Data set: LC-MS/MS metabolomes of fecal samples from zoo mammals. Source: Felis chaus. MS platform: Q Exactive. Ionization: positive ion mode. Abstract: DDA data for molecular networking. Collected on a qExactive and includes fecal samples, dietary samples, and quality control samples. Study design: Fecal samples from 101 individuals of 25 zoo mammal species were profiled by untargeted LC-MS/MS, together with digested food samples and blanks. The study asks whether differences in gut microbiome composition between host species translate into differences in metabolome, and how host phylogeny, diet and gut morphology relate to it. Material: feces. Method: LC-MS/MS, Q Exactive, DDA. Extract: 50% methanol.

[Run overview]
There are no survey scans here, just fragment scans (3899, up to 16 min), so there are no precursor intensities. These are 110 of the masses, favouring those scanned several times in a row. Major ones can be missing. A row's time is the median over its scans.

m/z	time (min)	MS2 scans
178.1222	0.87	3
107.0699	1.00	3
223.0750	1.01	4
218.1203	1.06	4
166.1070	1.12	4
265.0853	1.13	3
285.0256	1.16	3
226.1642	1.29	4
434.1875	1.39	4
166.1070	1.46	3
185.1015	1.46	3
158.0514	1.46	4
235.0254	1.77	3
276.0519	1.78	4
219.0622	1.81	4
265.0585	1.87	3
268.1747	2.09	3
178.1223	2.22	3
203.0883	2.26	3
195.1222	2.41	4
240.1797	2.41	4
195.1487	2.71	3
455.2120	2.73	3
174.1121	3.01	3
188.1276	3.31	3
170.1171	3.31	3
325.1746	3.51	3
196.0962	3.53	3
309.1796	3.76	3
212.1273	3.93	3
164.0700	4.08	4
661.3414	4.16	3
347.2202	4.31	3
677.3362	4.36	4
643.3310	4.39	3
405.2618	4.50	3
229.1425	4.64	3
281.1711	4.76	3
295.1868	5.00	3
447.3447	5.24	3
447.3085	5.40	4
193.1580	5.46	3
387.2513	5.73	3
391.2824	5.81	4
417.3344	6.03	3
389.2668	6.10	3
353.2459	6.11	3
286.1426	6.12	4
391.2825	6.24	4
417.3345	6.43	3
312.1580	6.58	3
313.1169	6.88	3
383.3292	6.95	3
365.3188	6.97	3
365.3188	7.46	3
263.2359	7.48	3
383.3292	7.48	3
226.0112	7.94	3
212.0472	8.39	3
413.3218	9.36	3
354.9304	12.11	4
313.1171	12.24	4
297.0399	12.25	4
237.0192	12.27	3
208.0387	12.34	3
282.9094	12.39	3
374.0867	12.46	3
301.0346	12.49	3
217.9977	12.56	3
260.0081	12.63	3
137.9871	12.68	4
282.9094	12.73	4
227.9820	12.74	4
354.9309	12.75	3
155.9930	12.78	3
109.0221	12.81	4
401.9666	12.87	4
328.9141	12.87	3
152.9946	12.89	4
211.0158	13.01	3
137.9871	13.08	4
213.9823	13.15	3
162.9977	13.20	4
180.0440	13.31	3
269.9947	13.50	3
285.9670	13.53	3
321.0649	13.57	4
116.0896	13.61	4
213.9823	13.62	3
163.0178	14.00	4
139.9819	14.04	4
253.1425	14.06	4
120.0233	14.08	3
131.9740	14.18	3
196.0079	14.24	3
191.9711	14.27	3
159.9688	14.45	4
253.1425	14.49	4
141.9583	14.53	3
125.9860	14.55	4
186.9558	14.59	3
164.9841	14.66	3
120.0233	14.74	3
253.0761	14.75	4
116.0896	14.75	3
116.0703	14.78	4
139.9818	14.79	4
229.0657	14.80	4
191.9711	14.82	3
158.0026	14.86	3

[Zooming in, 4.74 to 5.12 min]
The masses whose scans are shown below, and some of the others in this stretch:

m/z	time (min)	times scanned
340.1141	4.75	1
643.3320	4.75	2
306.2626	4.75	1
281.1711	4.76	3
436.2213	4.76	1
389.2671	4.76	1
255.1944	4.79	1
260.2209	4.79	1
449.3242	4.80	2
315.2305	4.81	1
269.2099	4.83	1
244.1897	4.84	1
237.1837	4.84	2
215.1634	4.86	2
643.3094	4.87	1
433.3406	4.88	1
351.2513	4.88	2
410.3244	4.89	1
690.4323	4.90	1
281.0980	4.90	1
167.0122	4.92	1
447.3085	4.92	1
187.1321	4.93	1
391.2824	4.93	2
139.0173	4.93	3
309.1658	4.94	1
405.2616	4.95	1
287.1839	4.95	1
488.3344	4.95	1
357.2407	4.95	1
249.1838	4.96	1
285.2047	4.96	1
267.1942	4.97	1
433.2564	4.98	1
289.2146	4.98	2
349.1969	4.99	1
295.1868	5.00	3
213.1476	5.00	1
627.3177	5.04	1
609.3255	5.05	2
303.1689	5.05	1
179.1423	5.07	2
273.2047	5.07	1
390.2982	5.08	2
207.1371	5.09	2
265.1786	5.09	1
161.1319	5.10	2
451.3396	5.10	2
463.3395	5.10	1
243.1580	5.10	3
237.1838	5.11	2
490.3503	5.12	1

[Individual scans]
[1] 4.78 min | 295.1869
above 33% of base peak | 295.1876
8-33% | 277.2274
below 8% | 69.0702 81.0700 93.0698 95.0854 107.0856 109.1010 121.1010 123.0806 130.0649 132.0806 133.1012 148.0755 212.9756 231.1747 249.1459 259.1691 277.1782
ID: Small ions: 109.1010 C8H13+, 95.0854 C7H11+, 81.0700 C6H9+.

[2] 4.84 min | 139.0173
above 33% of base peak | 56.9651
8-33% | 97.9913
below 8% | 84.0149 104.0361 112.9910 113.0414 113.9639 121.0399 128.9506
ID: Reads as calcium adduct ion (CaC4H7N2O+). Estimated probability 0.92.

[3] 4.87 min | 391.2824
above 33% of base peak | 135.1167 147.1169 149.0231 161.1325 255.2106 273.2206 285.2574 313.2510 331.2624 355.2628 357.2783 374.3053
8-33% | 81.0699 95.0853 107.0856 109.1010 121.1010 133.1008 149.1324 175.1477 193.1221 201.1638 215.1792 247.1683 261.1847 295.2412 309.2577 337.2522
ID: The ion is C24H39O4+. Estimated probability 1.00.
Peak assignments: 355.2628 C24H35O2+ loss of 2 H2O | 337.2522 C24H33O+ loss of 3 H2O | 331.2624 C22H35O2+ loss of C2H4O2 | 309.2577 C23H33+ | 295.2412 C22H31+ | 285.2574 C21H33+ | 273.2206 C19H29O+ | 261.1847 C17H25O2+ | 255.2106 C19H27+ | 247.1683 C16H23O2+ | 215.1792 C16H23+ | 201.1638 C15H21+ | 193.1221 C12H17O2+ | 175.1477 C13H19+ | 161.1325 C12H17+ | 149.1324 C11H17+ | 149.0231 C8H5O3+ | 147.1169 C11H15+ | 135.1167 C10H15+ | 133.1008 C10H13+ | 121.1010 C9H13+ | 109.1010 C8H13+ | 107.0856 C8H11+ | 95.0853 C7H11+ | 81.0699 C6H9+

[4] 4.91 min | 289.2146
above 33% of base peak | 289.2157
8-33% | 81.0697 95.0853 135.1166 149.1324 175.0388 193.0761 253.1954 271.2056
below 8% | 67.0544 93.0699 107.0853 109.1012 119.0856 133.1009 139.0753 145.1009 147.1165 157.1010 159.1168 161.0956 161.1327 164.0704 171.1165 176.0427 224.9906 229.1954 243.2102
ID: The ion is C19H29O2+. Estimated probability 1.00.
Peak assignments: 289.2157 C19H29O2+ precursor | 271.2056 C19H27O+ loss of H2O | 253.1954 C19H25+ loss of 2 H2O | 243.2102 C18H27+ loss of CH2O2 | 229.1954 C17H25+ loss of C2H4O2 | 171.1165 C13H15+ | 161.1327 C12H17+ | 161.0956 C11H13O+ | 159.1168 C12H15+ | 157.1010 C12H13+ | 149.1324 C11H17+ | 147.1165 C11H15+ | 145.1009 C11H13+ | 139.0753 C8H11O2+ | 135.1166 C10H15+ | 133.1009 C10H13+ | 119.0856 C9H11+ | 109.1012 C8H13+ | 107.0853 C8H11+ | 95.0853 C7H11+ | 93.0699 C7H9+ | 81.0697 C6H9+ | 67.0544 C5H7+
Candidates for C19H28O2 [M+H]+, with the chance of each: 11% CC12CCCC1C1CCC3=CC(=O)C(O)CC3(C)C1CC2 | 6% CC12CCC3C(CCC4CCCCC43C)C1CC(=O)C2=O | 83% other

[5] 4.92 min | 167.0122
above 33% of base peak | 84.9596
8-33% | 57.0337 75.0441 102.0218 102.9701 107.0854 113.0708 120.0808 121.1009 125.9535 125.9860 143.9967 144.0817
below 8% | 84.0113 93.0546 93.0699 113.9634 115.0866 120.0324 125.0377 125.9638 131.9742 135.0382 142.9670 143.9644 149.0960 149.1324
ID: Reads as calcium adduct ion (CaC5H7N2O2+). Estimated probability 0.60.

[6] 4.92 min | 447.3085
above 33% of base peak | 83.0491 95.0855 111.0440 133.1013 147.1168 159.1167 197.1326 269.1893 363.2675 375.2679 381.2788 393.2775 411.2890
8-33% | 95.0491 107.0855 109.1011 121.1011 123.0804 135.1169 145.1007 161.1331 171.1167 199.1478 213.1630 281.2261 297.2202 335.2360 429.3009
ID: The ion is C27H43O5+. Estimated probability 0.99.
Peak assignments: 429.3009 C27H41O4+ loss of H2O | 411.2890 C27H39O3+ loss of 2 H2O | 393.2775 C27H37O2+ loss of 3 H2O | 381.2788 C26H37O2+ | 375.2679 C27H35O+ | 363.2675 C26H35O+ | 335.2360 C24H31O+ | 297.2202 C21H29O+ | 281.2261 C21H29+ | 269.1893 C19H25O+ | 213.1630 C16H21+ | 199.1478 C15H19+ | 197.1326 C15H17+ | 171.1167 C13H15+ | 161.1331 C12H17+ | 159.1167 C12H15+ | 147.1168 C11H15+ | 145.1007 C11H13+ | 135.1169 C10H15+ | 133.1013 C10H13+ | 123.0804 C8H11O+ | 121.1011 C9H13+ | 111.0440 C6H7O2+ | 109.1011 C8H13+ | 107.0855 C8H11+ | 95.0855 C7H11+ | 95.0491 C6H7O+ | 83.0491 C5H7O+

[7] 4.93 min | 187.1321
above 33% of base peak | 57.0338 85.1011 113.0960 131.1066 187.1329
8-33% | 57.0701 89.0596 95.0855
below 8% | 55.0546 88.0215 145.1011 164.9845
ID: [M+H-H2O]+ of C10H20O4; best candidate, uncertain: [(2R)-2,3-dihydroxypropyl] heptanoate, CCCCCCC(=O)OCC(O)CO. Estimated probability 0.51.
Peak assignments: 187.1329 C10H19O3+ precursor | 131.1066 C7H15O2+ loss of C3H4O | 113.0960 C7H13O+ loss of C3H6O2 | 95.0855 C7H11+ loss of C3H8O3 | 89.0596 C4H9O2+ loss of C6H10O | 85.1011 C6H13+ | 57.0701 C4H9+ | 57.0338 C3H5O+
Candidates for C10H20O4 [M+H-H2O]+, with the chance of each: 51% [(2R)-2,3-dihydroxypropyl] heptanoate, CCCCCCC(=O)OCC(O)CO | 5% 1,3-dihydroxypropan-2-yl heptanoate, CCCCCCC(=O)OC(CO)CO | 44% other

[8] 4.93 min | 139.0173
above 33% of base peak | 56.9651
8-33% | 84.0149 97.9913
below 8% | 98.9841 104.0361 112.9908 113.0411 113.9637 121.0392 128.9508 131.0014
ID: Reads as calcium adduct ion (CaC4H7N2O+). Estimated probability 0.92.

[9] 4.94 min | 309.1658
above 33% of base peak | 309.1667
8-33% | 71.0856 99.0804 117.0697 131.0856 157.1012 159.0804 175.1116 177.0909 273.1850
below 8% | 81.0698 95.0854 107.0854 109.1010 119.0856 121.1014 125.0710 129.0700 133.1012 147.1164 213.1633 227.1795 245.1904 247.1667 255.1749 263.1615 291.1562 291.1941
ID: Ion C15H26NaO5+, likely [M+Na]+ of C15H26O5; structure open. This ion alone may not settle the call. Estimated probability 0.92.
Peak assignments: 309.1667 C15H26NaO5+ precursor | 291.1562 C15H24NaO4+ loss of H2O | 263.1615 C14H24NaO3+ loss of CH2O2 | 247.1667 C14H24NaO2+ loss of CH2O3 | 175.1116 C12H15O+ | 159.0804 C11H11O+ | 157.1012 C12H13+ | 147.1164 C11H15+ | 133.1012 C10H13+ | 131.0856 C10H11+ | 129.0700 C10H9+ | 121.1014 C9H13+ | 119.0856 C9H11+ | 117.0697 C9H9+ | 109.1010 C8H13+ | 107.0854 C8H11+ | 99.0804 C6H11O+ | 95.0854 C7H11+ | 81.0698 C6H9+ | 71.0856 C5H11+

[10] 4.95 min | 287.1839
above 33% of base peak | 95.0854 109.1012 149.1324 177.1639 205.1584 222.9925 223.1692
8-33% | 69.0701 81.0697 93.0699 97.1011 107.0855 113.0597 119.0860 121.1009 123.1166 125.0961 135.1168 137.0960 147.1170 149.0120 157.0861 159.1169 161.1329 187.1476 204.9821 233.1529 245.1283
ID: Appears at about the same time as scan 9, and the two masses fit one molecule, C15H26O5, as [M+Na]+ there and [M+H]+ here. That would make the ion C15H27O5+.
Peak assignments: 233.1529 C15H21O2+ loss of 3 H2O | 223.1692 C14H23O2+ loss of CH2O2 + H2O | 205.1584 C14H21O+ | 187.1476 C14H19+ | 177.1639 C13H21+ | 161.1329 C12H17+ | 159.1169 C12H15+ | 157.0861 C8H13O3+ | 149.1324 C11H17+ | 147.1170 C11H15+ | 137.0960 C9H13O+ | 135.1168 C10H15+ | 125.0961 C8H13O+ | 123.1166 C9H15+ | 121.1009 C9H13+ | 119.0860 C9H11+ | 113.0597 C6H9O2+ | 109.1012 C8H13+ | 107.0855 C8H11+ | 97.1011 C7H13+ | 95.0854 C7H11+ | 93.0699 C7H9+ | 81.0697 C6H9+ | 69.0701 C5H9+

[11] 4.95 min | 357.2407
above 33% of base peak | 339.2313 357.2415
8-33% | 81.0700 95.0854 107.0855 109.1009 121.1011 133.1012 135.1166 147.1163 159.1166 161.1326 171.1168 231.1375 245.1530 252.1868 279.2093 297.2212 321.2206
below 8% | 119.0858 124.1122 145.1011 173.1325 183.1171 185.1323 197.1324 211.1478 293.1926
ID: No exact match. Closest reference: Muricholic acid, CC(CCC(=O)O)C1CCC2C3C(O)C(O)C4CC(O)CCC4(C)C3CCC12C ([M+H-2H2O]+ 373.2737), shifted by -16.0313 (-CH4). 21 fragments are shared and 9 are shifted. Ion formula C23H33O3+. The scaffold is a hypothesis.
Peak assignments: 357.2415 C23H33O3+ precursor | 339.2313 C23H31O2+ loss of H2O | 321.2206 C23H29O+ loss of 2 H2O | 245.1530 C16H21O2+ | 211.1478 C16H19+ | 197.1324 C15H17+ | 185.1323 C14H17+ | 183.1171 C14H15+ | 173.1325 C13H17+ | 171.1168 C13H15+ | 161.1326 C12H17+ | 159.1166 C12H15+ | 147.1163 C11H15+ | 145.1011 C11H13+ | 135.1166 C10H15+ | 133.1012 C10H13+ | 121.1011 C9H13+ | 119.0858 C9H11+ | 109.1009 C8H13+ | 107.0855 C8H11+ | 95.0854 C7H11+ | 81.0700 C6H9+

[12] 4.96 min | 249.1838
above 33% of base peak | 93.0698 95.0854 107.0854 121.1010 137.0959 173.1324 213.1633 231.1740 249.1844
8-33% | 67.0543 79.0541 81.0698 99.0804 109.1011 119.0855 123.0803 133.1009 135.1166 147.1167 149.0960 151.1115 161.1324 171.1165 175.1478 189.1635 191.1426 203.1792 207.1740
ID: The ion is C16H25O2+. Estimated probability 1.00.
Peak assignments: 249.1844 C16H25O2+ precursor | 231.1740 C16H23O+ loss of H2O | 213.1633 C16H21+ loss of 2 H2O | 207.1740 C14H23O+ loss of C2H2O | 203.1792 C15H23+ loss of CH2O2 | 191.1426 C13H19O+ loss of C3H6O | 189.1635 C14H21+ loss of C2H4O2 | 175.1478 C13H19+ loss of C3H6O2 | 173.1324 C13H17+ loss of C3H8O2 | 171.1165 C13H15+ | 161.1324 C12H17+ loss of C4H8O2 | 151.1115 C10H15O+ loss of C6H10O | 149.0960 C10H13O+ | 147.1167 C11H15+ | 137.0959 C9H13O+ | 135.1166 C10H15+ | 133.1009 C10H13+ | 123.0803 C8H11O+ | 121.1010 C9H13+ | 119.0855 C9H11+ | 109.1011 C8H13+ | 107.0854 C8H11+ | 99.0804 C6H11O+ | 95.0854 C7H11+ | 93.0698 C7H9+ | 81.0698 C6H9+ | 79.0541 C6H7+ | 67.0543 C5H7+

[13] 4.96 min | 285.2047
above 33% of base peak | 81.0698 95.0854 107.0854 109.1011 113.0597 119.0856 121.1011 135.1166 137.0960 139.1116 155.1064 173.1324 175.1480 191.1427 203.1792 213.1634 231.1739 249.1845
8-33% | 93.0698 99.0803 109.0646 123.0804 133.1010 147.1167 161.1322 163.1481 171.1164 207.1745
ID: The ion is C16H29O4+. Estimated probability 1.00.
Peak assignments: 249.1845 C16H25O2+ loss of 2 H2O | 231.1739 C16H23O+ loss of 3 H2O | 213.1634 C16H21+ | 207.1745 C14H23O+ loss of C2H6O3 | 203.1792 C15H23+ | 191.1427 C13H19O+ | 175.1480 C13H19+ | 173.1324 C13H17+ | 171.1164 C13H15+ | 163.1481 C12H19+ | 155.1064 C9H15O2+ | 147.1167 C11H15+ | 139.1116 C9H15O+ | 137.0960 C9H13O+ | 135.1166 C10H15+ | 133.1010 C10H13+ | 123.0804 C8H11O+ | 121.1011 C9H13+ | 119.0856 C9H11+ | 113.0597 C6H9O2+ | 109.1011 C8H13+ | 109.0646 C7H9O+ | 107.0854 C8H11+ | 99.0803 C6H11O+ | 95.0854 C7H11+ | 93.0698 C7H9+ | 81.0698 C6H9+

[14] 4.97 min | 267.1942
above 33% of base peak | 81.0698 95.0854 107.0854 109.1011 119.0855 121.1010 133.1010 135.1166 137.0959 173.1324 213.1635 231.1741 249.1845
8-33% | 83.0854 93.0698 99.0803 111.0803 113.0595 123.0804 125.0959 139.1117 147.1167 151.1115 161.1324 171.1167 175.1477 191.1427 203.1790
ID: The ion is C16H27O3+. Estimated probability 1.00.
Peak assignments: 249.1845 C16H25O2+ loss of H2O | 231.1741 C16H23O+ loss of 2 H2O | 213.1635 C16H21+ loss of 3 H2O | 203.1790 C15H23+ loss of CH2O2 + H2O | 191.1427 C13H19O+ loss of C3H8O2 | 175.1477 C13H19+ loss of C3H8O3 | 173.1324 C13H17+ | 171.1167 C13H15+ | 161.1324 C12H17+ | 151.1115 C10H15O+ | 147.1167 C11H15+ | 139.1117 C9H15O+ | 137.0959 C9H13O+ | 135.1166 C10H15+ | 133.1010 C10H13+ | 125.0959 C8H13O+ | 123.0804 C8H11O+ | 121.1010 C9H13+ | 119.0855 C9H11+ | 113.0595 C6H9O2+ | 111.0803 C7H11O+ | 109.1011 C8H13+ | 107.0854 C8H11+ | 99.0803 C6H11O+ | 95.0854 C7H11+ | 93.0698 C7H9+ | 83.0854 C6H11+ | 81.0698 C6H9+

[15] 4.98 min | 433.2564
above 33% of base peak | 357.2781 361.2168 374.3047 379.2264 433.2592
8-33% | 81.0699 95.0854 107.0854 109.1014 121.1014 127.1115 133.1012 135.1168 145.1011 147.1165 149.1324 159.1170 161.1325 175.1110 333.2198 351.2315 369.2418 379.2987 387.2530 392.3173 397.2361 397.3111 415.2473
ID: Ion formula probably C25H37O6+. Estimated probability 0.64.
Peak assignments: 433.2592 C25H37O6+ precursor | 415.2473 C25H35O5+ loss of H2O | 397.2361 C25H33O4+ loss of 2 H2O | 387.2530 C24H35O4+ loss of CH2O2 | 379.2264 C25H31O3+ loss of 3 H2O | 369.2418 C24H33O3+ loss of CH2O2 + H2O | 361.2168 C25H29O2+ | 351.2315 C24H31O2+ | 175.1110 C12H15O+ | 161.1325 C12H17+ | 159.1170 C12H15+ | 149.1324 C11H17+ | 147.1165 C11H15+ | 145.1011 C11H13+ | 135.1168 C10H15+ | 133.1012 C10H13+ | 127.1115 C8H15O+ | 121.1014 C9H13+ | 109.1014 C8H13+ | 107.0854 C8H11+ | 95.0854 C7H11+ | 81.0699 C6H9+

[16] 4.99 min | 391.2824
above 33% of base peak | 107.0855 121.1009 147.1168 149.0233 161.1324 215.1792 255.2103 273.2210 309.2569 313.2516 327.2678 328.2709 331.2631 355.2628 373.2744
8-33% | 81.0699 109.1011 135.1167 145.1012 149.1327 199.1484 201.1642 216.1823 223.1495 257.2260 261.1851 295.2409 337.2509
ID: Ion C24H39O4+, likely [M+H]+ of C24H38O4; structure open. Estimated probability 0.70. Likely class: Steroids and steroid derivatives.
Peak assignments: 373.2744 C24H37O3+ loss of H2O | 355.2628 C24H35O2+ loss of 2 H2O | 331.2631 C22H35O2+ loss of C2H4O2 | 327.2678 C23H35O+ loss of CH2O2 + H2O | 313.2516 C22H33O+ loss of C2H6O3 | 309.2569 C23H33+ | 295.2409 C22H31+ | 273.2210 C19H29O+ | 261.1851 C17H25O2+ | 257.2260 C19H29+ | 255.2103 C19H27+ | 215.1792 C16H23+ | 201.1642 C15H21+ | 199.1484 C15H19+ | 161.1324 C12H17+ | 149.1327 C11H17+ | 149.0233 C8H5O3+ | 147.1168 C11H15+ | 145.1012 C11H13+ | 135.1167 C10H15+ | 121.1009 C9H13+ | 109.1011 C8H13+ | 107.0855 C8H11+ | 81.0699 C6H9+

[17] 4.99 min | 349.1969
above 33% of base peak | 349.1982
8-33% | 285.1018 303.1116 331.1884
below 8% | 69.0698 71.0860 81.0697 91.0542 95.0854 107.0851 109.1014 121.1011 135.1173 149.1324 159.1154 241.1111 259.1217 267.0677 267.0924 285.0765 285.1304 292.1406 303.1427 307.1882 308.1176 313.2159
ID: Ion formula probably C18H30NaO5+.

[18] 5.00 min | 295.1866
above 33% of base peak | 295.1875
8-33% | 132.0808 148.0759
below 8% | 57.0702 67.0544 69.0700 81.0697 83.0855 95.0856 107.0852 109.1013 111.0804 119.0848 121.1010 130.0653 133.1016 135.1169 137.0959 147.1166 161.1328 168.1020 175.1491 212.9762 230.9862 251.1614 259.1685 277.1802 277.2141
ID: Ion formula probably C15H28NaO4+. This ion alone may not settle the call. Estimated probability 0.73.
Peak assignments: 295.1875 C15H28NaO4+ precursor | 251.1614 C13H24NaO3+ loss of C2H4O | 161.1328 C12H17+ | 147.1166 C11H15+ | 137.0959 C9H13O+ | 135.1169 C10H15+ | 133.1016 C10H13+ | 121.1010 C9H13+ | 119.0848 C9H11+ | 111.0804 C7H11O+ | 109.1013 C8H13+ | 107.0852 C8H11+ | 95.0856 C7H11+ | 83.0855 C6H11+ | 81.0697 C6H9+ | 69.0700 C5H9+ | 67.0544 C5H7+ | 57.0702 C4H9+

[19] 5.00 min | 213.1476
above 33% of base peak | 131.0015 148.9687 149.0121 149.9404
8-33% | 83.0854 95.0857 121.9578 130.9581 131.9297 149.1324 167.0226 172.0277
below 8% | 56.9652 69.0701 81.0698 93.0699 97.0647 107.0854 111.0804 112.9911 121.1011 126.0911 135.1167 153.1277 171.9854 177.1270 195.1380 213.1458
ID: The ion is C12H21O3+. This scan alone may not settle the call. Some main peaks are unassigned, so the spectrum may be mixed.

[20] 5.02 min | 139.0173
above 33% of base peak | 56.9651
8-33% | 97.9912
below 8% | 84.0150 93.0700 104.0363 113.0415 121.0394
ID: Reads as calcium adduct ion (CaC4H7N2O+). Estimated probability 0.92.

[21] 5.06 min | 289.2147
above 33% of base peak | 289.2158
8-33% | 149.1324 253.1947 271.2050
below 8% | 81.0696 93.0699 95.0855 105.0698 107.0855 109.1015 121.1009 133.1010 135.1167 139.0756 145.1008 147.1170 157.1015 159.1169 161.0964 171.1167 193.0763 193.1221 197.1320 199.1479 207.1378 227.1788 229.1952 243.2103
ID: The ion is C19H29O2+. Estimated probability 1.00.
Peak assignments: 289.2158 C19H29O2+ precursor | 271.2050 C19H27O+ loss of H2O | 253.1947 C19H25+ loss of 2 H2O | 243.2103 C18H27+ loss of CH2O2 | 229.1952 C17H25+ loss of C2H4O2 | 227.1788 C17H23+ loss of C2H6O2 | 207.1378 C13H19O2+ loss of C6H10 | 199.1479 C15H19+ loss of C4H10O2 | 193.1221 C12H17O2+ loss of C7H12 | 171.1167 C13H15+ | 161.0964 C11H13O+ | 159.1169 C12H15+ | 157.1015 C12H13+ | 149.1324 C11H17+ | 147.1170 C11H15+ | 145.1008 C11H13+ | 139.0756 C8H11O2+ | 135.1167 C10H15+ | 133.1010 C10H13+ | 121.1009 C9H13+ | 109.1015 C8H13+ | 107.0855 C8H11+ | 105.0698 C8H9+ | 95.0855 C7H11+ | 93.0699 C7H9+ | 81.0696 C6H9+
Candidates for C19H28O2 [M+H]+, with the chance of each: 11% CC12CCCC1C1CCC3=CC(=O)C(O)CC3(C)C1CC2 | 6% CC12CCC3C(CCC4CCCCC43C)C1CC(=O)C2=O | 83% other

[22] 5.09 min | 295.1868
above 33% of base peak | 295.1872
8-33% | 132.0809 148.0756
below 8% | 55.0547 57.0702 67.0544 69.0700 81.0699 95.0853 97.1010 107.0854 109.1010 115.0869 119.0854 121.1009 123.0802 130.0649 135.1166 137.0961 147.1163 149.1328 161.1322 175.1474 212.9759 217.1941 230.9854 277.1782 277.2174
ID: Ion formula probably C15H28NaO4+. This ion alone may not settle the call.

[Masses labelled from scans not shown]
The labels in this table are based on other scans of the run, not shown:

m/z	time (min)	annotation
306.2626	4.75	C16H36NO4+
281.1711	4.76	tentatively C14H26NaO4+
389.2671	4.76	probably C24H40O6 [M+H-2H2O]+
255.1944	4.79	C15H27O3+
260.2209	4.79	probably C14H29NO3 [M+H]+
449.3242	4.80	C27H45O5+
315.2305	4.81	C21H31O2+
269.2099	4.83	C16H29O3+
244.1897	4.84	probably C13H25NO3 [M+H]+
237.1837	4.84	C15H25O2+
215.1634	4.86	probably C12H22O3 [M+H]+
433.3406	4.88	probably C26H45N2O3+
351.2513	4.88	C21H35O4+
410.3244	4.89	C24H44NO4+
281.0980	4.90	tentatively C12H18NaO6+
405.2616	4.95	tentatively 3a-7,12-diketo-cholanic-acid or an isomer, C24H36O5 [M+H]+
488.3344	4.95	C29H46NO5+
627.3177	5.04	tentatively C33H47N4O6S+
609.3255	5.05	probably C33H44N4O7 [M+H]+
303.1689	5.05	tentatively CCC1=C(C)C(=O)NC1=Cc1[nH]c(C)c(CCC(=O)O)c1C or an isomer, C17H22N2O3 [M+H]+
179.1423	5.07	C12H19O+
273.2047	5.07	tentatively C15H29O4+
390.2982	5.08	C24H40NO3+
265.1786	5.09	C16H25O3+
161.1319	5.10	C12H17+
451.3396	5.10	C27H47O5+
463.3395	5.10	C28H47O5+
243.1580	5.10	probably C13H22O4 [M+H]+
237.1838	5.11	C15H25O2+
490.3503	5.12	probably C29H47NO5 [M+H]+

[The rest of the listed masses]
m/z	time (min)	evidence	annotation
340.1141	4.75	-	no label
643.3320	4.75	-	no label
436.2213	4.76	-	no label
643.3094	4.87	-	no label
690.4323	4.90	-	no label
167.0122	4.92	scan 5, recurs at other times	probably a calcium adduct ion (perhaps background, or a peak's tail)
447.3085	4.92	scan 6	C27H43O5+
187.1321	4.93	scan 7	tentatively [(2R)-2,3-dihydroxypropyl] heptanoate, C10H20O4 [M+H-H2O]+
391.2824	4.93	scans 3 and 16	probably C24H38O4 [M+H]+
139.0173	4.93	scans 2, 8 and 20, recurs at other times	probably a calcium adduct ion (perhaps background, or a peak's tail)
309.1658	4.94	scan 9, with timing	probably [M+Na]+ of the molecule that gives 287.1839 (C15H26O5)
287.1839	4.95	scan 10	probably C15H26O5 [M+H]+
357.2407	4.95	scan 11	C23H33O3+
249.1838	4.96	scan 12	C16H25O2+
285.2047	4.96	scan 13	C16H29O4+
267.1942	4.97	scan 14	C16H27O3+
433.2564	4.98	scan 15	tentatively C25H37O6+
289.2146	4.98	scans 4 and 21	C19H29O2+
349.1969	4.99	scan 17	tentatively C18H30NaO5+
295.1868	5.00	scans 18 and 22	tentatively C15H28NaO4+
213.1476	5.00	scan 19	probably C12H21O3+ (the spectrum may be mixed)
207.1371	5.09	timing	probably [M+H-2H2O]+ of the molecule that gives 243.1580 (C13H22O4)

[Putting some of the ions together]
- At 4.95 min, 2 masses probably come from one molecule, C15H26O5: 287.1839 [M+H]+ and 309.1658 [M+Na]+.
- At 5.10 min, 2 masses probably come from one molecule, C13H22O4: 243.1580 [M+H]+ and 207.1371 [M+H-2H2O]+.